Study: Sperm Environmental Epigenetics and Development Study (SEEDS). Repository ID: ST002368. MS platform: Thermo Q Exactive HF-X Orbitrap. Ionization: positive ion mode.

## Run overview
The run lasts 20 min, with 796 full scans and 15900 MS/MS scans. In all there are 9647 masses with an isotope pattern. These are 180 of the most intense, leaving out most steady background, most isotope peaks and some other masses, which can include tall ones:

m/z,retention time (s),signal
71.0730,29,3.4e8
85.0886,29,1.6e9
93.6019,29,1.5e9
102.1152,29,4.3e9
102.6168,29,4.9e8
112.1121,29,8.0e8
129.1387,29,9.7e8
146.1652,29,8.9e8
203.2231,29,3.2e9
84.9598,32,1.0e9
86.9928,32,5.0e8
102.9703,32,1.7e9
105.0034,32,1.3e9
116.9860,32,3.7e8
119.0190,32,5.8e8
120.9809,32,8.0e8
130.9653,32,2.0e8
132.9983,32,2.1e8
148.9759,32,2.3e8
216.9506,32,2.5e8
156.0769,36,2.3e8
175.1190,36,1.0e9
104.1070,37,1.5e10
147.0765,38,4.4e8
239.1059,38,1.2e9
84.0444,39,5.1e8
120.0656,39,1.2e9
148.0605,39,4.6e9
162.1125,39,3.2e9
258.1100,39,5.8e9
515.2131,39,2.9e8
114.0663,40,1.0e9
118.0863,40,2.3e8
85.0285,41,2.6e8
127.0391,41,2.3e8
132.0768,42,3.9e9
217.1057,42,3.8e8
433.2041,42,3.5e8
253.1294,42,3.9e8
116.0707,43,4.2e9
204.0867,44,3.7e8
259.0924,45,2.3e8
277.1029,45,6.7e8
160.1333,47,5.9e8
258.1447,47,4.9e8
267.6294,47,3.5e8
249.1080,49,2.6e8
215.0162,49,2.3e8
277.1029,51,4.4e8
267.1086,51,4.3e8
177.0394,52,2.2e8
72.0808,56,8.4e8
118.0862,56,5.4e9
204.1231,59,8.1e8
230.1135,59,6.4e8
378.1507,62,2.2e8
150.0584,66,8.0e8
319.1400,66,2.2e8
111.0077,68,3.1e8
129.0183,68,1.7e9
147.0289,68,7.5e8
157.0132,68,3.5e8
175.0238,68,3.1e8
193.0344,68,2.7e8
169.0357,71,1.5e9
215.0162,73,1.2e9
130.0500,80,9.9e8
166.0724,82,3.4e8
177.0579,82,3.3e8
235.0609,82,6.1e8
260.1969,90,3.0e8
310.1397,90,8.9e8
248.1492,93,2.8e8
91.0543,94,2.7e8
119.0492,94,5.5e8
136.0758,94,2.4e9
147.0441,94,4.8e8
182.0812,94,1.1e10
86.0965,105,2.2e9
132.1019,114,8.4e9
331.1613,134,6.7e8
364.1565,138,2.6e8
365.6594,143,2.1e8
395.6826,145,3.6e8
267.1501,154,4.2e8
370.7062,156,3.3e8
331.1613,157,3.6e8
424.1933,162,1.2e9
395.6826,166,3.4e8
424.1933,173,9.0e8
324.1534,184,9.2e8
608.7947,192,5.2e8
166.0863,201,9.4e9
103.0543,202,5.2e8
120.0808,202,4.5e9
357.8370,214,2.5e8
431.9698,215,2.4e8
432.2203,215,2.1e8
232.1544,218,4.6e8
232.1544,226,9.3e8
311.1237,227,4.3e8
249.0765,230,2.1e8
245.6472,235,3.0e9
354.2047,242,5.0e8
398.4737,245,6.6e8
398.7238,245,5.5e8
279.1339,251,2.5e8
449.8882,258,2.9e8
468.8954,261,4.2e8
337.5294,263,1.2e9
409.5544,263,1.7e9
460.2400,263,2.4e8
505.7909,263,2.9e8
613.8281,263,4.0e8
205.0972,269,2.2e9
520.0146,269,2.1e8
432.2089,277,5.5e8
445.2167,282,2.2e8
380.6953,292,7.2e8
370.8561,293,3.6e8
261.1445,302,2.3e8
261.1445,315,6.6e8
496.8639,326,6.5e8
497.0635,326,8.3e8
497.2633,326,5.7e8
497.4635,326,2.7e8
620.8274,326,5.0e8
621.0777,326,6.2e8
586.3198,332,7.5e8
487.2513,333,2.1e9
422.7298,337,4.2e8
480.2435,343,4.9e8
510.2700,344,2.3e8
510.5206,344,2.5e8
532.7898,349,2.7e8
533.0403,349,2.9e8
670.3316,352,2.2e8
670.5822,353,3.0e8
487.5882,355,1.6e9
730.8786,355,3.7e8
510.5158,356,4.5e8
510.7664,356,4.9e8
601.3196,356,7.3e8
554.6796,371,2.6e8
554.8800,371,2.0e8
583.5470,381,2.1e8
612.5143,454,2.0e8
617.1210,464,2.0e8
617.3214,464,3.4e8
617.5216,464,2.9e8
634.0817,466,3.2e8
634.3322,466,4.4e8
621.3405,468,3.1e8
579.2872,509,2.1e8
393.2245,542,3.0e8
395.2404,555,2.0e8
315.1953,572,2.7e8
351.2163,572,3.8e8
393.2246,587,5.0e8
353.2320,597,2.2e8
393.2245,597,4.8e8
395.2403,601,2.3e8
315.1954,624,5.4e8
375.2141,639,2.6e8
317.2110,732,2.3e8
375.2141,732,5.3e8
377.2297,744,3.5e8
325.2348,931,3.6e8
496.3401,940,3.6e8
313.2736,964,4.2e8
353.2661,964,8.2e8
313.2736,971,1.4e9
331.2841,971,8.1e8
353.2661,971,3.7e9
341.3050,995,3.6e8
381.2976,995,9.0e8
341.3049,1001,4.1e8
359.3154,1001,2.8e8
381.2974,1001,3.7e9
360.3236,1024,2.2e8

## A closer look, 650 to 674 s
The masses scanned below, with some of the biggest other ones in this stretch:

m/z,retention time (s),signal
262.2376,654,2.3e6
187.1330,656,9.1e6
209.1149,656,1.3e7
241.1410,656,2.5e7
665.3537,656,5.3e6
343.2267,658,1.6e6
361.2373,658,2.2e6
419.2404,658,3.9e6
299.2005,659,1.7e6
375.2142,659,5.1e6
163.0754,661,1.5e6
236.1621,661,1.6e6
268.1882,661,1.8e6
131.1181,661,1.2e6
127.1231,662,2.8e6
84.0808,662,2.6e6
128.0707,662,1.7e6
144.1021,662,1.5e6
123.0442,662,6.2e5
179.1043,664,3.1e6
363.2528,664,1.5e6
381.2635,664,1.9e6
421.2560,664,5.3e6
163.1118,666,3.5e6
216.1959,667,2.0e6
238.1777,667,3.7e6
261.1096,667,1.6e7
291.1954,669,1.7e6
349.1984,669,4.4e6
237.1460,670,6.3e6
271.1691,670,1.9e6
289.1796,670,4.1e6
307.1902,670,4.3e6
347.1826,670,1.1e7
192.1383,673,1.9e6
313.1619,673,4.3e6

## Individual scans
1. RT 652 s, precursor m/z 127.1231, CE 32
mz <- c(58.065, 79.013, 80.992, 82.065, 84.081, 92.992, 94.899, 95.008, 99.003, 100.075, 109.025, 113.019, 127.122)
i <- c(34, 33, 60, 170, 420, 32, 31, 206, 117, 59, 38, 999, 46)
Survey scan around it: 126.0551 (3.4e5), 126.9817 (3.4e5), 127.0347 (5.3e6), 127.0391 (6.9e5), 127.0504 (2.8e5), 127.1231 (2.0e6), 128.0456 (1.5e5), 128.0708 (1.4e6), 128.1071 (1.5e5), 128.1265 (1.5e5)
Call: Best ion formula, uncertain: C7H15N2+. The call may need more than this one scan. Much of the strong signal is not assigned to this ion. The spectrum may be mixed.

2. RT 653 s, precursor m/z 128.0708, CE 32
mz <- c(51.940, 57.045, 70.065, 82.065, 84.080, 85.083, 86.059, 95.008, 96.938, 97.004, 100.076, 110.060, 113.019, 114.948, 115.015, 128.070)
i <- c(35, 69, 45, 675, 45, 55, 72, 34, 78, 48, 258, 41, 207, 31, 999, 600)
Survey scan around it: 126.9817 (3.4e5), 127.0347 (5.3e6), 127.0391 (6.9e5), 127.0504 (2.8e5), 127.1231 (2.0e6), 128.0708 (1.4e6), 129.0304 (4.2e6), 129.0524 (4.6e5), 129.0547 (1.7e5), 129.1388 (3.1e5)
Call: Mass differences fit CO to 100.076, CH2O2 to 82.065. Fragment formulas: 100.076 C5H10NO+, 86.059 C4H8NO+, 82.065 C5H8N+. The ion is C6H10NO2+.

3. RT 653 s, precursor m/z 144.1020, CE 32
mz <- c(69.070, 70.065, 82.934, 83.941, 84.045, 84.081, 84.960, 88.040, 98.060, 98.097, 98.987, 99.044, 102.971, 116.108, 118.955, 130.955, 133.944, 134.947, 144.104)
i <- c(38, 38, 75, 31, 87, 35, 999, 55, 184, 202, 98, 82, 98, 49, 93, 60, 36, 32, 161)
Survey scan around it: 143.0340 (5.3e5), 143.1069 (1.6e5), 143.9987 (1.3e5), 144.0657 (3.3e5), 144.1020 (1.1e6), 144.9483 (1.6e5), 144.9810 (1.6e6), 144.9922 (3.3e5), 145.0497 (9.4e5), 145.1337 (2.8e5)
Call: Mass differences fit CH2O2 to 98.097, C2H6O to 98.060. Peaks explained: 116.108 C6H14NO+, 99.044 C5H7O2+, 98.097 C6H12N+, 98.060 C5H8NO+, 88.040 C3H6NO2+, 84.045 C4H6NO+. The ion is C7H14NO2+. Much of the strong signal is not assigned to this ion.

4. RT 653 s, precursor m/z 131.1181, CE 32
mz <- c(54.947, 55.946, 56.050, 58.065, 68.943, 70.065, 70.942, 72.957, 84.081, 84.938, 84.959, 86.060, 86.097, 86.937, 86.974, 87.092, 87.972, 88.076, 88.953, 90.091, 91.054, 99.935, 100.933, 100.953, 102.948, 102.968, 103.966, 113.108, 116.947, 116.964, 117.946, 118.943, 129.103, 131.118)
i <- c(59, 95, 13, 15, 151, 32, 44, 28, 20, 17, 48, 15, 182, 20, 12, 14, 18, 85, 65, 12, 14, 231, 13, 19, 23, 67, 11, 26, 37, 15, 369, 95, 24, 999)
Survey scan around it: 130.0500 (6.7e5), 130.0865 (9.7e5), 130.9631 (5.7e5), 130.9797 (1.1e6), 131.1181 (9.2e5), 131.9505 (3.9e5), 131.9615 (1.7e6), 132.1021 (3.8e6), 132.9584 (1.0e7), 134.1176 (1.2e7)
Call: Reads as inorganic or metal-containing ion. The spectrum may be mixed.

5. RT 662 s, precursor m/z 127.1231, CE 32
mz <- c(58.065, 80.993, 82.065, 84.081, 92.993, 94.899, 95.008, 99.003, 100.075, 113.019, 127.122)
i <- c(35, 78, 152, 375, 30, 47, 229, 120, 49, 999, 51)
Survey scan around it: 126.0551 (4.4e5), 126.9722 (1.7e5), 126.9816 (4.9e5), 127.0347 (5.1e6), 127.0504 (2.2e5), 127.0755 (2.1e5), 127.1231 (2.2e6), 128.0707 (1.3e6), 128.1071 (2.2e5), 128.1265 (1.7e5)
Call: Best ion formula, uncertain: C7H15N2+. The call may need more than this one scan. Much of the strong signal is not assigned to this ion. The spectrum may be mixed.

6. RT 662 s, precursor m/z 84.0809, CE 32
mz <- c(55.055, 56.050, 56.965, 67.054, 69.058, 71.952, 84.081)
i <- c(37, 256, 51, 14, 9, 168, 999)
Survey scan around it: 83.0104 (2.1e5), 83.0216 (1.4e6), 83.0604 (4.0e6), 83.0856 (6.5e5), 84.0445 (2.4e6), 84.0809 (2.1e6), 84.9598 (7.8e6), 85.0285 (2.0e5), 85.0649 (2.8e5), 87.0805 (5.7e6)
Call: Fragments: 56.050 C3H6N+, 55.055 C4H7+. The ion is C5H10N+.
Structure candidates, most likely first:
0.19 Prolinol, OCC1CCCN1 as [M+H-H2O]+
0.10 piperidin-3-ol, OC1CCCNC1 as [M+H-H2O]+
0.05 Tetrahydropyridine, C1=CNCCC1 as [M+H]+
0.66 none of these

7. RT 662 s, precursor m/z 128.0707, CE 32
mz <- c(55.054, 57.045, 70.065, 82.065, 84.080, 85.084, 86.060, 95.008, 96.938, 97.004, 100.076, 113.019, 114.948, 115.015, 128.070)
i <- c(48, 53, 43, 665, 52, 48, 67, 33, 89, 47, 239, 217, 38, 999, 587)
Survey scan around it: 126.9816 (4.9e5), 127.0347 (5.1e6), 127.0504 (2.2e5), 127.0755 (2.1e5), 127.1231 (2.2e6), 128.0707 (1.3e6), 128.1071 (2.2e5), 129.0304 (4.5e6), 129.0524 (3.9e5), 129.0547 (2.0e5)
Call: Mass differences fit CO to 100.076, CH2O2 to 82.065. Assigned product ions: 100.076 C5H10NO+, 82.065 C5H8N+. The ion is C6H10NO2+.

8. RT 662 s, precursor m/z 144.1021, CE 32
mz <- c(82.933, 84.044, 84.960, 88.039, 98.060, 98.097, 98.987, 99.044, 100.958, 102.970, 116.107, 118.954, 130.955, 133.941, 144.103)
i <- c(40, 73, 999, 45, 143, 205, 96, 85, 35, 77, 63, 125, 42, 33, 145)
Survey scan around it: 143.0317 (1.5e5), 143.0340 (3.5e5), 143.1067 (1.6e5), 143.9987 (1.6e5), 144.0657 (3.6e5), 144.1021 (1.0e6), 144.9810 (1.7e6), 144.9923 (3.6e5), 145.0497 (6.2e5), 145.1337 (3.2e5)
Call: Mass differences fit CH2O2 to 98.097, C2H6O to 98.060. Fragment formulas: 98.097 C6H12N+, 98.060 C5H8NO+. The ion is C7H14NO2+. Much of the strong signal is not assigned to this ion.

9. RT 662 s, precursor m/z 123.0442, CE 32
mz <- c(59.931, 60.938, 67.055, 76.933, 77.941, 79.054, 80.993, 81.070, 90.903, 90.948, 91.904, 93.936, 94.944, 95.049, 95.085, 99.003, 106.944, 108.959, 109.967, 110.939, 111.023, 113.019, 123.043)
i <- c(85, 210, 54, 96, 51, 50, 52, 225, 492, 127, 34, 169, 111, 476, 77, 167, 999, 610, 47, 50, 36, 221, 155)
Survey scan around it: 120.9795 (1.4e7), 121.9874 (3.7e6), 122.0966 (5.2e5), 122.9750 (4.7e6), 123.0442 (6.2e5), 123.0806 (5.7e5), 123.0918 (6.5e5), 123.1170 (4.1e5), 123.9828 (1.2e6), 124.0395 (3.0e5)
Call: Mass differences fit CO to 95.049. Best ion formula, uncertain: C7H7O2+. May be an in-source fragment. Much of the strong signal is not assigned to this ion. The spectrum may be mixed.

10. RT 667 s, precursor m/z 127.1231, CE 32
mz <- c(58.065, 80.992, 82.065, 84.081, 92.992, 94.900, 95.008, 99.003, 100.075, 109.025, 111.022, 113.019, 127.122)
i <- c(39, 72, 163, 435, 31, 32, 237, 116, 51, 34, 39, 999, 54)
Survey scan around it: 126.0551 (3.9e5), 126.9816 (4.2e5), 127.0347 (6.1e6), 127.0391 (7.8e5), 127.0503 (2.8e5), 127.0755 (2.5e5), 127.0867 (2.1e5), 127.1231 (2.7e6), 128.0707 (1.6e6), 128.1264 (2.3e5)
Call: By mass alone: 84.081 C5H10N+, 82.065 C5H8N+. The spectrum may be mixed.

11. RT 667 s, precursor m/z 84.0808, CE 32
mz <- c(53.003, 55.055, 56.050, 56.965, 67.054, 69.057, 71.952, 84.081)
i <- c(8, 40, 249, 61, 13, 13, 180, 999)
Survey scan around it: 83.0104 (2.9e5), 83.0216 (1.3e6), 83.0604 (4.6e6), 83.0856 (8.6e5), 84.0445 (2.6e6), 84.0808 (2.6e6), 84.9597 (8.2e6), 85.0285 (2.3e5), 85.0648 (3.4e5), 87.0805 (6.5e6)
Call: Fragment formulas: 67.054 C5H7+, 56.050 C3H6N+, 55.055 C4H7+. The ion is C5H10N+.
Structure candidates, most likely first:
0.19 Prolinol, OCC1CCCN1 as [M+H-H2O]+
0.10 piperidin-3-ol, OC1CCCNC1 as [M+H-H2O]+
0.05 Tetrahydropyridine, C1=CNCCC1 as [M+H]+
0.66 none of these

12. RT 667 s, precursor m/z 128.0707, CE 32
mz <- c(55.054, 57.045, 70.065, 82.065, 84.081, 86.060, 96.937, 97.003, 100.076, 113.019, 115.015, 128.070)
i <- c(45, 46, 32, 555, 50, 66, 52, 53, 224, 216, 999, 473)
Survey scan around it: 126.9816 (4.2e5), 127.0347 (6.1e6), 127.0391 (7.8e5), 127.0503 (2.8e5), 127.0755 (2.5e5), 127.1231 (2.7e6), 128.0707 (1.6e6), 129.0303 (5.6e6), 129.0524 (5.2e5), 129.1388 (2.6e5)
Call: Mass differences fit CO to 100.076, CH2O2 to 82.065. Assigned ions: 100.076 C5H10NO+, 86.060 C4H8NO+, 82.065 C5H8N+. The ion is C6H10NO2+.

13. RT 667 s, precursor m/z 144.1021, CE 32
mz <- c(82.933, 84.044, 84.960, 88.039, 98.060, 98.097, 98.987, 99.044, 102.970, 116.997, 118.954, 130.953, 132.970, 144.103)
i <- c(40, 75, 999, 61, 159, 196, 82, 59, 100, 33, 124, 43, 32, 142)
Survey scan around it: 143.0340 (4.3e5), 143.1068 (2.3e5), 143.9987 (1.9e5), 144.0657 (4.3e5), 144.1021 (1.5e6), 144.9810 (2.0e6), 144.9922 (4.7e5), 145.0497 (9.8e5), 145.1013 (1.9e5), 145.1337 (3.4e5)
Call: Mass differences fit CH2O2 to 98.097, C2H6O to 98.060. Assigned ions: 98.097 C6H12N+, 98.060 C5H8NO+, 88.039 C3H6NO2+, 84.044 C4H6NO+. The ion is C7H14NO2+. Much of the strong signal is not assigned to this ion.

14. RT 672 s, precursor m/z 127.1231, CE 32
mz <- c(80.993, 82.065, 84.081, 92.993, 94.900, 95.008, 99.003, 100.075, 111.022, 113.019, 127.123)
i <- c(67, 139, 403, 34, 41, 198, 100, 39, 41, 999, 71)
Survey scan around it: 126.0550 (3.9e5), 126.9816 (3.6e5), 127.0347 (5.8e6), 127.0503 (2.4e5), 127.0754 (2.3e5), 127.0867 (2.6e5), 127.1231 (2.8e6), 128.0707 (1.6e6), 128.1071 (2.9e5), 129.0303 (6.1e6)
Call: By mass alone: 84.081 C5H10N+, 82.065 C5H8N+. The spectrum may be mixed.

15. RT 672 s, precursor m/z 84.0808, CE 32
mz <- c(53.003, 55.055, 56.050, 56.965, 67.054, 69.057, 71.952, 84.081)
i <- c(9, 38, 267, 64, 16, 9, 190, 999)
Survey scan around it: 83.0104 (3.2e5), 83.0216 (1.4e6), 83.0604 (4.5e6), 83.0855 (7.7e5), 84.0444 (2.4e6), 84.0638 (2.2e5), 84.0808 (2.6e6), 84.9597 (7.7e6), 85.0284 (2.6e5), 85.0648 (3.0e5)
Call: Fragments: 67.054 C5H7+, 56.050 C3H6N+, 55.055 C4H7+. The ion is C5H10N+.
Structure candidates, most likely first:
0.19 Prolinol, OCC1CCCN1 as [M+H-H2O]+
0.10 piperidin-3-ol, OC1CCCNC1 as [M+H-H2O]+
0.05 Tetrahydropyridine, C1=CNCCC1 as [M+H]+
0.66 none of these

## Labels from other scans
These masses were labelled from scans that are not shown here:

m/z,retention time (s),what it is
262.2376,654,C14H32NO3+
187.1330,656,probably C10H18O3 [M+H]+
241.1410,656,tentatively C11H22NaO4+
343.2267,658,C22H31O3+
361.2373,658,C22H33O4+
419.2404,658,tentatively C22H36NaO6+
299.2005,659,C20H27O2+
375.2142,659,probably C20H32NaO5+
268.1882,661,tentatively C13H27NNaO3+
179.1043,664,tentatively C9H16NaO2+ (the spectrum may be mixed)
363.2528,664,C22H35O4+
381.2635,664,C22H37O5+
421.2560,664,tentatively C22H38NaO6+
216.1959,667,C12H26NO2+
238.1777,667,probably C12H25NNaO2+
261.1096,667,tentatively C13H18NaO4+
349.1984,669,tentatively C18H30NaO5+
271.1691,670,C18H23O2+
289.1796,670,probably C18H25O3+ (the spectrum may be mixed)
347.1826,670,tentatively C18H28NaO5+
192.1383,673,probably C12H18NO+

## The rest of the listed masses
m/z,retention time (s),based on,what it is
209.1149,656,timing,probably [M+Na]+ of the molecule that gives 187.1330 (C10H18O3)
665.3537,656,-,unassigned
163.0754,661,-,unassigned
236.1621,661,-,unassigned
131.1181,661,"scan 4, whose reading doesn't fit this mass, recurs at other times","unassigned (perhaps background, or a peak's tail)"
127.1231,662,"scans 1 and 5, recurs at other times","tentatively C7H15N2+ (the spectrum may be mixed) (perhaps background, or a peak's tail)"
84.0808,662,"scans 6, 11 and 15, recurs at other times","C5H10N+ (perhaps background, or a peak's tail)"
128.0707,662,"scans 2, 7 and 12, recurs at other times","probably C6H10NO2+ (perhaps background, or a peak's tail)"
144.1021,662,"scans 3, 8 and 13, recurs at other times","probably C7H14NO2+ (the spectrum may be mixed) (perhaps background, or a peak's tail)"
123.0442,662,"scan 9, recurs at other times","tentatively C7H7O2+ (the spectrum may be mixed) (perhaps background, or a peak's tail)"
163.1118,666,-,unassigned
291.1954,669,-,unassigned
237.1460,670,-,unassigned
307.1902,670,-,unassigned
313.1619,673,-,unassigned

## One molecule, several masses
- At 656 s, 2 masses probably come from one molecule, C10H18O3: 187.1330 [M+H]+ and 209.1149 [M+Na]+.